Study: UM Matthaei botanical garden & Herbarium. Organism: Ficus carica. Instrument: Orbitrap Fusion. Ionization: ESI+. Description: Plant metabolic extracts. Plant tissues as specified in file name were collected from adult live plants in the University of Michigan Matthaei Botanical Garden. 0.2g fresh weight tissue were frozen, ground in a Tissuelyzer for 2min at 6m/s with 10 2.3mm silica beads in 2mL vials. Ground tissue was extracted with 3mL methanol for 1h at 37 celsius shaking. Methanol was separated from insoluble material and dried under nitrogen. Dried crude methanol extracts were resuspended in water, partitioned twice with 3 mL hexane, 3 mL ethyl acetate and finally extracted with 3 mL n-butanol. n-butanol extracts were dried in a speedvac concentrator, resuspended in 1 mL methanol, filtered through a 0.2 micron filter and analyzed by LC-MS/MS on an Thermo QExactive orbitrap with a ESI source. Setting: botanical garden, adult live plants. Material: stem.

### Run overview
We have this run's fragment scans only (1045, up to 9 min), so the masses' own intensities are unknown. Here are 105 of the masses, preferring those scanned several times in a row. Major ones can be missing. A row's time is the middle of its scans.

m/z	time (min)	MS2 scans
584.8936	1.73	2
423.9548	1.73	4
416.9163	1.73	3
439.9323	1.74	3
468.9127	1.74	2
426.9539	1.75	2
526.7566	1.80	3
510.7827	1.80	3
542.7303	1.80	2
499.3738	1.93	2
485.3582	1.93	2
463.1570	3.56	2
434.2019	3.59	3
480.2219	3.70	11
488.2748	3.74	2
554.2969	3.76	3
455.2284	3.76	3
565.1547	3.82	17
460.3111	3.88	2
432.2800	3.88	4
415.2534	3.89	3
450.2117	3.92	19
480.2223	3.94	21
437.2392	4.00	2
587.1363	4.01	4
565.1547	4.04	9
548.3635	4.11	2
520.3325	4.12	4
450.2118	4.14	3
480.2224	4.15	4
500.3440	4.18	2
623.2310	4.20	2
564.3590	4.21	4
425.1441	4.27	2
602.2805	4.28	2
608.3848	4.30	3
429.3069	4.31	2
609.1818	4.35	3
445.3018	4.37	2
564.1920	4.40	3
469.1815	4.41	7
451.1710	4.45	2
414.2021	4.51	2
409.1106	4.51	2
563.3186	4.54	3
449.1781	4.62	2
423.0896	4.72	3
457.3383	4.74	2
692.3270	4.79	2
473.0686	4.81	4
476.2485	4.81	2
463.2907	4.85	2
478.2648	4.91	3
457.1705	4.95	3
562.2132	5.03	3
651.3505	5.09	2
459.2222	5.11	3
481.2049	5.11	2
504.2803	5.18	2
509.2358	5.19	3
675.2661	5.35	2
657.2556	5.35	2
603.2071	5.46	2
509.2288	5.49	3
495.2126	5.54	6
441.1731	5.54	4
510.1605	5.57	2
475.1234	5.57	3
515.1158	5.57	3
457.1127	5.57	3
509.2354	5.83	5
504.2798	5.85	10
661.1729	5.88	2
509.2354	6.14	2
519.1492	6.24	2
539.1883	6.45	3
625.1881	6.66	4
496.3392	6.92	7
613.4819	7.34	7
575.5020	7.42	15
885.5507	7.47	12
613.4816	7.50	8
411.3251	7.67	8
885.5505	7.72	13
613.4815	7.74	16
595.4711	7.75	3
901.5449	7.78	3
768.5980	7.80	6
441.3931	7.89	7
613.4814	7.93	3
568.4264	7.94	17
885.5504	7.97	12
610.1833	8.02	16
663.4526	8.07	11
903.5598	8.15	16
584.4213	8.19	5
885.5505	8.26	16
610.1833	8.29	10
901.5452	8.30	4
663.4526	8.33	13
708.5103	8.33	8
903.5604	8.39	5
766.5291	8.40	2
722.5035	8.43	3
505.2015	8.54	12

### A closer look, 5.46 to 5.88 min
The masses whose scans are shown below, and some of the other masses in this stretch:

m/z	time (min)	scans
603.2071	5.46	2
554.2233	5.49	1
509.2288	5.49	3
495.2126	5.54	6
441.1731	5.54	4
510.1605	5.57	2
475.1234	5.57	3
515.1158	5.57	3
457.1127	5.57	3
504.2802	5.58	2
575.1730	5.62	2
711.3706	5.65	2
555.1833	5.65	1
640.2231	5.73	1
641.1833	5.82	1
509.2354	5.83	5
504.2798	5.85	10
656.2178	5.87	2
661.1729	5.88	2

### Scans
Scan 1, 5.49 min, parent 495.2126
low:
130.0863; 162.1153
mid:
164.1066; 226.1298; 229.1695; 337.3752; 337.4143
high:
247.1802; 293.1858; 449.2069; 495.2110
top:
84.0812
Tentative composition C27H31N2O7+.
Peak formulas, by exact mass:
  84.0812 C5H10N+
  164.1066 C10H14NO+
  229.1695 C15H21N2+
  247.1802 C15H23N2O+
  293.1858 C16H25N2O3+
  449.2069 C26H29N2O5+ (CH2O2 lost)
  495.2110 precursor

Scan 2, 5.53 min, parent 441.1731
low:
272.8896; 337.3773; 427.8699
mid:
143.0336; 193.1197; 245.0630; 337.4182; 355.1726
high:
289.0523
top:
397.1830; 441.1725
Likely formula C19H30O10 ([M+Na]+, ion C19H30NaO10+).
Peak formulas, by exact mass:
  143.0336 C6H7O4+
  193.1197 C10H18NaO2+
  245.0630 C8H14NaO7+
  289.0523 C9H14NaO9+
  355.1726 C16H28NaO7+ (C3H2O3 lost)
  397.1830 C18H30NaO8+ (CO2 lost)
  441.1725 precursor

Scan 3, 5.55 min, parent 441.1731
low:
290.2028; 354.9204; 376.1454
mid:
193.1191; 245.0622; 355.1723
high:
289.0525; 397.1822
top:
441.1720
Likely formula C19H30O10 ([M+Na]+, ion C19H30NaO10+).
Peak formulas, by exact mass:
  193.1191 C10H18NaO2+
  245.0622 C8H14NaO7+
  289.0525 C9H14NaO9+
  355.1723 C16H28NaO7+ (C3H2O3 lost)
  397.1822 C18H30NaO8+ (CO2 lost)
  441.1720 precursor

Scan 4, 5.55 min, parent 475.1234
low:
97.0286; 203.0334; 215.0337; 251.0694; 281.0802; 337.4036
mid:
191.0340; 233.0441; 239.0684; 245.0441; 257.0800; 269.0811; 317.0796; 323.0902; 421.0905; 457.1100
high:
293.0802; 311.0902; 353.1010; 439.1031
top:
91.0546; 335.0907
Tentative composition C23H23O11+.
Peak formulas, by exact mass:
  91.0546 C7H7+
  191.0340 C10H7O4+
  233.0441 C12H9O5+
  245.0441 C13H9O5+
  257.0800 C15H13O4+
  269.0811 C16H13O4+
  293.0802 C18H13O4+
  311.0902 C18H15O5+
  317.0796 C20H13O4+
  323.0902 C19H15O5+
  335.0907 C20H15O5+
  353.1010 C20H17O6+
  421.0905 C23H17O8+ (3 H2O lost)
  439.1031 C23H19O9+ (2 H2O lost)

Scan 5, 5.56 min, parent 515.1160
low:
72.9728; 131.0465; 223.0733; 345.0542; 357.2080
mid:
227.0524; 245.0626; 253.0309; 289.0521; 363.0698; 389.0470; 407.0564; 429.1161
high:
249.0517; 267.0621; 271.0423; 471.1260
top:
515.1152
Likely formula C23H24O12 ([M+Na]+, ion C23H24NaO12+).
Structure candidates for C23H24O12 [M+Na]+, most likely first:
  O=C(O)CC(=O)OCC1OC(Oc2cccc(O)c2C(=O)OCc2ccccc2)C(O)C(O)C1O (in silico) 16%
  none of these 84%
Peak formulas, by exact mass:
  131.0465 C7H8NaO+
  223.0733 C13H12NaO2+
  227.0524 C8H12NaO6+
  245.0626 C8H14NaO7+
  249.0517 C14H10NaO3+
  253.0309 C9H10NaO7+
  267.0621 C14H12NaO4+
  271.0423 C9H12NaO8+
  289.0521 C9H14NaO9+
  389.0470 C16H14NaO10+
  429.1161 C20H22NaO9+ (C3H2O3 lost)
  471.1260 C22H24NaO10+ (CO2 lost)
  515.1152 precursor

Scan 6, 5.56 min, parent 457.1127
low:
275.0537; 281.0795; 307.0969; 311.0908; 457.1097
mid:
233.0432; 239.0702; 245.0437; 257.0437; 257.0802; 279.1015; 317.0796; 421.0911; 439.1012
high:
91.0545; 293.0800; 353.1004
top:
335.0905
Tentative composition C23H21O10+.
Peak formulas, by exact mass:
  91.0545 C7H7+
  239.0702 C15H11O3+
  245.0437 C13H9O5+
  257.0437 C14H9O5+
  257.0802 C15H13O4+
  279.1015 C18H15O3+
  293.0800 C18H13O4+
  317.0796 C20H13O4+
  335.0905 C20H15O5+
  353.1004 C20H17O6+
  421.0911 C23H17O8+ (2 H2O lost)
  439.1012 C23H19O9+ (H2O lost)
  457.1097 precursor

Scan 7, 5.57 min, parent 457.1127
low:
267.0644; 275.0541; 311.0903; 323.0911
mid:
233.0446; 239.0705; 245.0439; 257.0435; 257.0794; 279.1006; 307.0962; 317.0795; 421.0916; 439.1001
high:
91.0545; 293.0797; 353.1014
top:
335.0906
Tentative composition C23H21O10+.
Peak formulas, by exact mass:
  91.0545 C7H7+
  233.0446 C12H9O5+
  239.0705 C15H11O3+
  245.0439 C13H9O5+
  257.0435 C14H9O5+
  279.1006 C18H15O3+
  293.0797 C18H13O4+
  307.0962 C19H15O4+
  317.0795 C20H13O4+
  335.0906 C20H15O5+
  353.1014 C20H17O6+
  421.0916 C23H17O8+ (2 H2O lost)

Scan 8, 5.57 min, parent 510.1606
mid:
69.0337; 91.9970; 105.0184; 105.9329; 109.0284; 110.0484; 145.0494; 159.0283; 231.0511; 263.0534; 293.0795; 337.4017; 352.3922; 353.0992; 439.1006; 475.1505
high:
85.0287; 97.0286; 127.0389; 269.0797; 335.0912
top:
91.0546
Elutes with scan 5, and together they fit one molecule, C23H24O12, as [M+Na]+ there and [M+NH4]+ here. The ion is then C23H28NO12+.
Peak formulas, by exact mass:
  69.0337 C4H5O+
  85.0287 C4H5O2+
  91.0546 C7H7+
  97.0286 C5H5O2+
  105.0184 C3H5O4+
  109.0284 C6H5O2+
  127.0389 C6H7O3+
  145.0494 C6H9O4+
  159.0283 C6H7O5+
  269.0797 C16H13O4+
  335.0912 C20H15O5+
  439.1006 C23H19O9+

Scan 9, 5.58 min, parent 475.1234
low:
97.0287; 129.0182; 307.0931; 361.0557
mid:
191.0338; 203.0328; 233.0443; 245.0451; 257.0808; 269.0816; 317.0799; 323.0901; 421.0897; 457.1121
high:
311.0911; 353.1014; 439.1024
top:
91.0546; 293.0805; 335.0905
Tentative composition C23H23O11+.
Peak formulas, by exact mass:
  91.0546 C7H7+
  191.0338 C10H7O4+
  233.0443 C12H9O5+
  245.0451 C13H9O5+
  257.0808 C15H13O4+
  269.0816 C16H13O4+
  293.0805 C18H13O4+
  311.0911 C18H15O5+
  317.0799 C20H13O4+
  323.0901 C19H15O5+
  335.0905 C20H15O5+
  353.1014 C20H17O6+
  439.1024 C23H19O9+ (2 H2O lost)
  457.1121 C23H21O10+ (H2O lost)

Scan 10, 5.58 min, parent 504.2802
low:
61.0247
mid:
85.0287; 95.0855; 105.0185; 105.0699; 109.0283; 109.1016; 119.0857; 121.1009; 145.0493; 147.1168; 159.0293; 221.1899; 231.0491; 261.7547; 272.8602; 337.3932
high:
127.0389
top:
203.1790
Likely formula C24H38O10 ([M+NH4]+, ion C24H42NO10+).
Peak formulas, by exact mass:
  85.0287 C4H5O2+
  95.0855 C7H11+
  105.0185 C3H5O4+
  105.0699 C8H9+
  109.0283 C6H5O2+
  109.1016 C8H13+
  119.0857 C9H11+
  121.1009 C9H13+
  127.0389 C6H7O3+
  145.0493 C6H9O4+
  147.1168 C11H15+
  159.0293 C6H7O5+
  203.1790 C15H23+
  221.1899 C15H25O+
  231.0491 C9H11O7+

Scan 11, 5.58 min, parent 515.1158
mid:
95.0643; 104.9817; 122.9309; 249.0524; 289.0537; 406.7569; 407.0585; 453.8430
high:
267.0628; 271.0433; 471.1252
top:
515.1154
Likely formula C23H24O12 ([M+Na]+, ion C23H24NaO12+).
Structure candidates for C23H24O12 [M+Na]+, most likely first:
  COc1cc(C=Cc2ccc(OC3OC(COC(=O)CC(=O)O)C(O)C(O)C3O)cc2)oc(=O)c1 10%
  none of these 90%
Peak formulas, by exact mass:
  104.9817 C2HO5+
  249.0524 C14H10NaO3+
  267.0628 C14H12NaO4+
  271.0433 C9H12NaO8+
  289.0537 C9H14NaO9+
  407.0585 C16H16NaO11+
  471.1252 C22H24NaO10+ (CO2 lost)
  515.1154 precursor

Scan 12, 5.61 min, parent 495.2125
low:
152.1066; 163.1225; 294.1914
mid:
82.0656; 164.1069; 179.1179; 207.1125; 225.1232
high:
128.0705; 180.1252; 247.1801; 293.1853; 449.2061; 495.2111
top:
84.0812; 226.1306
Tentative composition C27H31N2O7+.
Peak formulas, by exact mass:
  82.0656 C5H8N+
  84.0812 C5H10N+
  128.0705 C6H10NO2+
  164.1069 C10H14NO+
  179.1179 C10H15N2O+
  180.1252 C10H16N2O+•
  207.1125 C11H15N2O2+
  225.1232 C11H17N2O3+
  226.1306 C11H18N2O3+•
  247.1801 C15H23N2O+
  293.1853 C16H25N2O3+
  449.2061 C26H29N2O5+ (CH2O2 lost)
  495.2111 precursor

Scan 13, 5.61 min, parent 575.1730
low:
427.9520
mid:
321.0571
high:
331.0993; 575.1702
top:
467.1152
Likely benzyl 2-neohesperidosyloxy-6-hydroxybenzoate, CC1OC(OC2C(Oc3cccc(O)c3C(=O)OCc3ccccc3)OC(CO)C(O)C2O)C(O)C(O)C1O or a close isomer (C26H32O13, [M+Na]+). Likely class: Organooxygen compounds.
Structure candidates for C26H32O13 [M+Na]+, most likely first:
  benzyl 2-neohesperidosyloxy-6-hydroxybenzoate, CC1OC(OC2C(Oc3cccc(O)c3C(=O)OCc3ccccc3)OC(CO)C(O)C2O)C(O)C(O)C1O 11%
  none of these 89%
Peak formulas, by exact mass:
  321.0571 C13H14NaO8+
  331.0993 C12H20NaO9+
  467.1152 C19H24NaO12+
  575.1702 precursor

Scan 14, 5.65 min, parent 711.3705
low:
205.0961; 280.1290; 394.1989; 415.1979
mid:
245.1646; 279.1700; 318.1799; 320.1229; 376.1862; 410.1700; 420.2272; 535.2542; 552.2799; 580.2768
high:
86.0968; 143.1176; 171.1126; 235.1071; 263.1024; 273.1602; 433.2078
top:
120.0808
Likely formula C36H50N6O9 ([M+H]+, ion C36H51N6O9+).
Peak formulas, by exact mass:
  86.0968 C5H12N+
  120.0808 C8H10N+
  143.1176 C7H15N2O+
  171.1126 C8H15N2O2+
  235.1071 C12H15N2O3+
  245.1646 C15H21N2O+
  263.1024 C13H15N2O4+
  273.1602 C16H21N2O2+
  279.1700 C15H23N2O3+
  376.1862 C19H26N3O5+
  410.1700 C22H24N3O5+
  420.2272 C25H30N3O3+
  433.2078 C21H29N4O6+
  535.2542 C29H35N4O6+
  552.2799 C29H38N5O6+
  580.2768 C30H38N5O7+

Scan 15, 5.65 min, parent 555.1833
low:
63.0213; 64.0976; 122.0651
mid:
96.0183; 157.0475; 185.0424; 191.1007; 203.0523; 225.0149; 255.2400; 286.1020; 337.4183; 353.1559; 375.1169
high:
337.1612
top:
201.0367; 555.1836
Likely formula C27H32O11 ([M+Na]+, ion C27H32NaO11+). This scan alone may not settle the call.
Peak formulas, by exact mass:
  157.0475 C5H10NaO4+
  185.0424 C6H10NaO5+
  201.0367 C6H10NaO6+
  203.0523 C6H12NaO6+
  225.0149 C11H6NaO4+
  337.1612 C16H26NaO6+
  353.1559 C16H26NaO7+
  555.1836 precursor

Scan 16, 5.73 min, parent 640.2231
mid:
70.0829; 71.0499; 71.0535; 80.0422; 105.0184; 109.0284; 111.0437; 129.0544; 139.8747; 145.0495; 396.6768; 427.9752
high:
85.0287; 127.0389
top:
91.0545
Likely formula C29H34O15 ([M+NH4]+, ion C29H38NO15+). This scan alone may not settle the call.
Structure candidates for C29H34O15 [M+NH4]+, most likely first:
  O=C(O)CC(=O)OCC1OC(OCCc2ccccc2)C(OC2OCC(O)(COC(=O)c3ccc(O)cc3)C2O)C(O)C1O (in silico) 11%
  none of these 89%
Peak formulas, by exact mass:
  71.0499 C4H7O+
  85.0287 C4H5O2+
  91.0545 C7H7+
  105.0184 C3H5O4+
  109.0284 C6H5O2+
  111.0437 C6H7O2+
  127.0389 C6H7O3+
  129.0544 C6H9O3+
  145.0495 C6H9O4+

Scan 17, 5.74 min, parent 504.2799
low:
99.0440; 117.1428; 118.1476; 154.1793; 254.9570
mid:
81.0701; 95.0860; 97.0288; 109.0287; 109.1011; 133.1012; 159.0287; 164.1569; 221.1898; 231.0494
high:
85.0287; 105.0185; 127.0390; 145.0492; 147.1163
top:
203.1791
Likely formula C24H38O10 ([M+NH4]+, ion C24H42NO10+).
Peak formulas, by exact mass:
  81.0701 C6H9+
  85.0287 C4H5O2+
  95.0860 C7H11+
  97.0288 C5H5O2+
  105.0185 C3H5O4+
  109.0287 C6H5O2+
  109.1011 C8H13+
  127.0390 C6H7O3+
  133.1012 C10H13+
  145.0492 C6H9O4+
  147.1163 C11H15+
  159.0287 C6H7O5+
  203.1791 C15H23+
  221.1898 C15H25O+
  231.0494 C9H11O7+

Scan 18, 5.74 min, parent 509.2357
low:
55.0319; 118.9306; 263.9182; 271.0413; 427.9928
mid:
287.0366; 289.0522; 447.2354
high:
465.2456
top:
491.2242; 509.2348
Comes out with scan 17, and the two masses fit one molecule, C24H38O10, as [M+NH4]+ there and [M+Na]+ here. That would make the ion C24H38NaO10+.
Peak formulas, by exact mass:
  271.0413 C9H12NaO8+
  287.0366 C9H12NaO9+
  289.0522 C9H14NaO9+
  447.2354 C23H36NaO7+ (CH2O3 lost)
  465.2456 C23H38NaO8+ (CO2 lost)
  491.2242 C24H36NaO9+ (H2O lost)
  509.2348 precursor

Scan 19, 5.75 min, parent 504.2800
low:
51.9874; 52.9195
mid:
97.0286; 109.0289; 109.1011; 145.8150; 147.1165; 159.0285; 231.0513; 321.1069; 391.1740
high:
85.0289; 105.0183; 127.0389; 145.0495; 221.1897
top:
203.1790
Likely formula C24H38O10 ([M+NH4]+, ion C24H42NO10+).
Peak formulas, by exact mass:
  85.0289 C4H5O2+
  97.0286 C5H5O2+
  105.0183 C3H5O4+
  109.0289 C6H5O2+
  109.1011 C8H13+
  127.0389 C6H7O3+
  145.0495 C6H9O4+
  147.1165 C11H15+
  159.0285 C6H7O5+
  203.1790 C15H23+
  221.1897 C15H25O+
  391.1740 C21H27O7+

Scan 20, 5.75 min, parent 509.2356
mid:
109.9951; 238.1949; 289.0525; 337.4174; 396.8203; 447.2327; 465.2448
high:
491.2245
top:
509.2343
Comes out with scan 17, and together they fit one molecule, C24H38O10, as [M+NH4]+ there and [M+Na]+ here. So this ion is probably C24H38NaO10+.
Peak formulas, by exact mass:
  289.0525 C9H14NaO9+
  465.2448 C23H38NaO8+ (CO2 lost)
  491.2245 C24H36NaO9+ (H2O lost)
  509.2343 precursor

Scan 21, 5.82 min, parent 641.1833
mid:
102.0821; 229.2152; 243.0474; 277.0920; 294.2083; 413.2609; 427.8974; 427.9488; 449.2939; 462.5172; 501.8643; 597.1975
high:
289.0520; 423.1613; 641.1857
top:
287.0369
Likely formula C30H34O14 ([M+Na]+, ion C30H34NaO14+). This ion alone may not settle the call.
Peak formulas, by exact mass:
  243.0474 C8H12NaO7+
  277.0920 C11H17O8+
  287.0369 C9H12NaO9+
  289.0520 C9H14NaO9+
  423.1613 C19H28NaO9+
  641.1857 precursor

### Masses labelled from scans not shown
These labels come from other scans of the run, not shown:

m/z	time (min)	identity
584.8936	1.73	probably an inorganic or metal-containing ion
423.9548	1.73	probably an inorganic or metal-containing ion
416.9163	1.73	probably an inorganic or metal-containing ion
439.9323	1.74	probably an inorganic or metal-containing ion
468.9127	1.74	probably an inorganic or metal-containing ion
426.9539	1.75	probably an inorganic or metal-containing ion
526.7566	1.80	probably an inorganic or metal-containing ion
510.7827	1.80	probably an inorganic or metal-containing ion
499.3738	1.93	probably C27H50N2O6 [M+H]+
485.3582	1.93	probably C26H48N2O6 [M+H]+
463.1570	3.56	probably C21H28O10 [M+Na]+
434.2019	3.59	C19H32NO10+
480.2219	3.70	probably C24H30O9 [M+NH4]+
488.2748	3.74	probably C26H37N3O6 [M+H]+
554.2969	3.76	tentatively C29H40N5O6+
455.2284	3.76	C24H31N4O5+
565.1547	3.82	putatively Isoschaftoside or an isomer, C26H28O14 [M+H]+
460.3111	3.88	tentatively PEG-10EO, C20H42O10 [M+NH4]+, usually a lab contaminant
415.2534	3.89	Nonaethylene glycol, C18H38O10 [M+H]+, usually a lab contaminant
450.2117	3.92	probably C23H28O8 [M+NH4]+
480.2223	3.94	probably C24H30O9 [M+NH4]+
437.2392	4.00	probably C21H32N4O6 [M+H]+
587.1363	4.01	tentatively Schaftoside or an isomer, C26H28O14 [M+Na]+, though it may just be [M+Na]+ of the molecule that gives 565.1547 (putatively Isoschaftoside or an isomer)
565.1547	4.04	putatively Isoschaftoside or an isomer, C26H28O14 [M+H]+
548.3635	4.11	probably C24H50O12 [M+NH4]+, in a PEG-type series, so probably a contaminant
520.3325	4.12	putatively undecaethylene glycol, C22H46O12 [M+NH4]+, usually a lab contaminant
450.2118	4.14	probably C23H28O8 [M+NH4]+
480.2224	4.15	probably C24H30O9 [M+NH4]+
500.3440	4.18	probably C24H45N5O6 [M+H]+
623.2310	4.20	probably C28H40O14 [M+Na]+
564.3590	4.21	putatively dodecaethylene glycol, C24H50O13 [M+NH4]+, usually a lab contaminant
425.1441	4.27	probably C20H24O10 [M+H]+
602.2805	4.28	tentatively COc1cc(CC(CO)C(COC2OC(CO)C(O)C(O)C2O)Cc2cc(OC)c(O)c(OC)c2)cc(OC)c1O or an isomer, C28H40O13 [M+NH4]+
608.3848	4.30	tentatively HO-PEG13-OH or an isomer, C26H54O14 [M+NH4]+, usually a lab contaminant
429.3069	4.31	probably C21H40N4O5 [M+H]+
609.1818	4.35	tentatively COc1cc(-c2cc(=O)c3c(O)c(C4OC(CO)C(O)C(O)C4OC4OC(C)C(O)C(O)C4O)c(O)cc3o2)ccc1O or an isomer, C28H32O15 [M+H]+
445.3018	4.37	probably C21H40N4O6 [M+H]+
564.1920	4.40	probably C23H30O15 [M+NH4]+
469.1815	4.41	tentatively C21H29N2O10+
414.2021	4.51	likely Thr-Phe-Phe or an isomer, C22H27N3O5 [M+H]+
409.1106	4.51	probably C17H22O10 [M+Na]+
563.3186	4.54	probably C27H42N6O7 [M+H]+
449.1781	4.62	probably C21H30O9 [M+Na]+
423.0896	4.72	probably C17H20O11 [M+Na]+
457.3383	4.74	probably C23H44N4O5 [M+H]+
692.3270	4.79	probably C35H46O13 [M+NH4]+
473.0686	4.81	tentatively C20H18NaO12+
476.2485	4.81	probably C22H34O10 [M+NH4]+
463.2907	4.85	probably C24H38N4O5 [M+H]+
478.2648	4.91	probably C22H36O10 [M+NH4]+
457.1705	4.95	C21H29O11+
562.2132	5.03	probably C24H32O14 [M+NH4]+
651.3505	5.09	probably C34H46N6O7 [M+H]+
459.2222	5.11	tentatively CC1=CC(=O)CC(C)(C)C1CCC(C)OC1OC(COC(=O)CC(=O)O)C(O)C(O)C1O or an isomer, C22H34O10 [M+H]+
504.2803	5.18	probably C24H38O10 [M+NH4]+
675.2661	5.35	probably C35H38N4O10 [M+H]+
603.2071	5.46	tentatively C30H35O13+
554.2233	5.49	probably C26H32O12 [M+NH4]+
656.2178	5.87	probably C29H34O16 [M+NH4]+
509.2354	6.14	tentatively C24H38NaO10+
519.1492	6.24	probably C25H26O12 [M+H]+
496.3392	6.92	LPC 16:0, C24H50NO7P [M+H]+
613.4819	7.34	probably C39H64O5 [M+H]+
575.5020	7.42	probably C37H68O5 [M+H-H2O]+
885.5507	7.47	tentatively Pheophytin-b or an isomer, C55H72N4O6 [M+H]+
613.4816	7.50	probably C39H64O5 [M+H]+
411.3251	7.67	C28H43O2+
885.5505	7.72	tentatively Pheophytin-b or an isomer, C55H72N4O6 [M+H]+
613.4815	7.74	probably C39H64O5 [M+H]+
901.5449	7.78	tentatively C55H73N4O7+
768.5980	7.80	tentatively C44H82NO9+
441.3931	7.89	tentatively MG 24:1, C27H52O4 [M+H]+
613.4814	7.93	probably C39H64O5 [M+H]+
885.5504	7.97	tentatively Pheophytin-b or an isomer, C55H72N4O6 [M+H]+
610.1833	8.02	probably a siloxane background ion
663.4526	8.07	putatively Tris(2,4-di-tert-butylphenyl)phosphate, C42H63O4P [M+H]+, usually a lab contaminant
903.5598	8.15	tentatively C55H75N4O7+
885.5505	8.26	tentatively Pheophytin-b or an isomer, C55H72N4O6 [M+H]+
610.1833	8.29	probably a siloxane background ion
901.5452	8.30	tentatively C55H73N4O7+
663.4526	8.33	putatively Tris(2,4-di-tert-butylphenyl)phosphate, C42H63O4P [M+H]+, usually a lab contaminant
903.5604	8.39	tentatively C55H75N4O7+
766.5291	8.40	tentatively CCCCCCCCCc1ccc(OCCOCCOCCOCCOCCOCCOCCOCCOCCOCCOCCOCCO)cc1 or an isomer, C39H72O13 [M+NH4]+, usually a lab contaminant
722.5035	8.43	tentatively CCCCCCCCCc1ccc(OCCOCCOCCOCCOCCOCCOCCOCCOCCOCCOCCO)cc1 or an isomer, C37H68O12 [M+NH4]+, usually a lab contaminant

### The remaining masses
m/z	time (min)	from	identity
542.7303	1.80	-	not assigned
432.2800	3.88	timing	probably [M+NH4]+ of the molecule that gives 415.2534 (Nonaethylene glycol), usually a lab contaminant
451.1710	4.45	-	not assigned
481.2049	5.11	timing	probably [M+Na]+ of the molecule that gives 459.2222 (C22H34O10)
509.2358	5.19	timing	probably [M+Na]+ of the molecule that gives 504.2803 (C24H38O10)
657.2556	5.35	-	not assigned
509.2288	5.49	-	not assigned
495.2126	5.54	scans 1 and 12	tentatively C27H31N2O7+
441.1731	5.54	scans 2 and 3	probably C19H30O10 [M+Na]+
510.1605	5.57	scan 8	probably C23H24O12 [M+NH4]+
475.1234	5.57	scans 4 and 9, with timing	probably [M+H-H2O]+ of the molecule that gives 510.1605 (C23H24O12)
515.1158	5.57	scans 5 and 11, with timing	probably [M+Na]+ of the molecule that gives 510.1605 (C23H24O12)
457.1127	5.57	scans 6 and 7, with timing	probably [M+H-2H2O]+ of the molecule that gives 510.1605 (C23H24O12)
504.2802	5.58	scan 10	probably C24H38O10 [M+NH4]+
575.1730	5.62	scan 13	likely benzyl 2-neohesperidosyloxy-6-hydroxybenzoate or an isomer, C26H32O13 [M+Na]+
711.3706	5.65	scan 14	probably C36H50N6O9 [M+H]+
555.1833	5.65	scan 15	probably C27H32O11 [M+Na]+
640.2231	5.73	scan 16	probably C29H34O15 [M+NH4]+
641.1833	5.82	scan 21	probably C30H34O14 [M+Na]+
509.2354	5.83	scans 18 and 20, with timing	probably [M+Na]+ of the molecule that gives 504.2798 (C24H38O10)
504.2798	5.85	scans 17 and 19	probably C24H38O10 [M+NH4]+
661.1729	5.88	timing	probably [M+Na]+ of the molecule that gives 656.2178 (C29H34O16)
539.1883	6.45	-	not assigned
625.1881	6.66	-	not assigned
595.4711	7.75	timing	probably [M+H-H2O]+ of the molecule that gives 613.4815 (C39H64O5)
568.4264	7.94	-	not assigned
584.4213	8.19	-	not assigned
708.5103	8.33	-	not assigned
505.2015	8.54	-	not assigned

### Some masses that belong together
- At 3.89 min, 2 masses probably come from one molecule, Nonaethylene glycol (C18H38O10), usually a lab contaminant: 415.2534 [M+H]+ and 432.2800 [M+NH4]+.
- At 5.11 min, 2 masses probably come from one molecule, tentatively CC1=CC(=O)CC(C)(C)C1CCC(C)OC1OC(COC(=O)CC(=O)O)C(O)C(O)C1O or an isomer (C22H34O10): 459.2222 [M+H]+ and 481.2049 [M+Na]+.
- At 5.18 min, 2 masses probably come from one molecule, C24H38O10: 504.2803 [M+NH4]+ and 509.2358 [M+Na]+.
- At 5.57 min, 4 masses probably come from one molecule, C23H24O12: 510.1605 [M+NH4]+, 515.1158 [M+Na]+, 475.1234 [M+H-H2O]+ and 457.1127 [M+H-2H2O]+.
- At 5.85 min, 2 masses probably come from one molecule, C24H38O10: 504.2798 [M+NH4]+ and 509.2354 [M+Na]+.
- At 5.87 min, 2 masses probably come from one molecule, C29H34O16: 656.2178 [M+NH4]+ and 661.1729 [M+Na]+.
- At 7.74 min, 2 masses probably come from one molecule, C39H64O5: 613.4815 [M+H]+ and 595.4711 [M+H-H2O]+.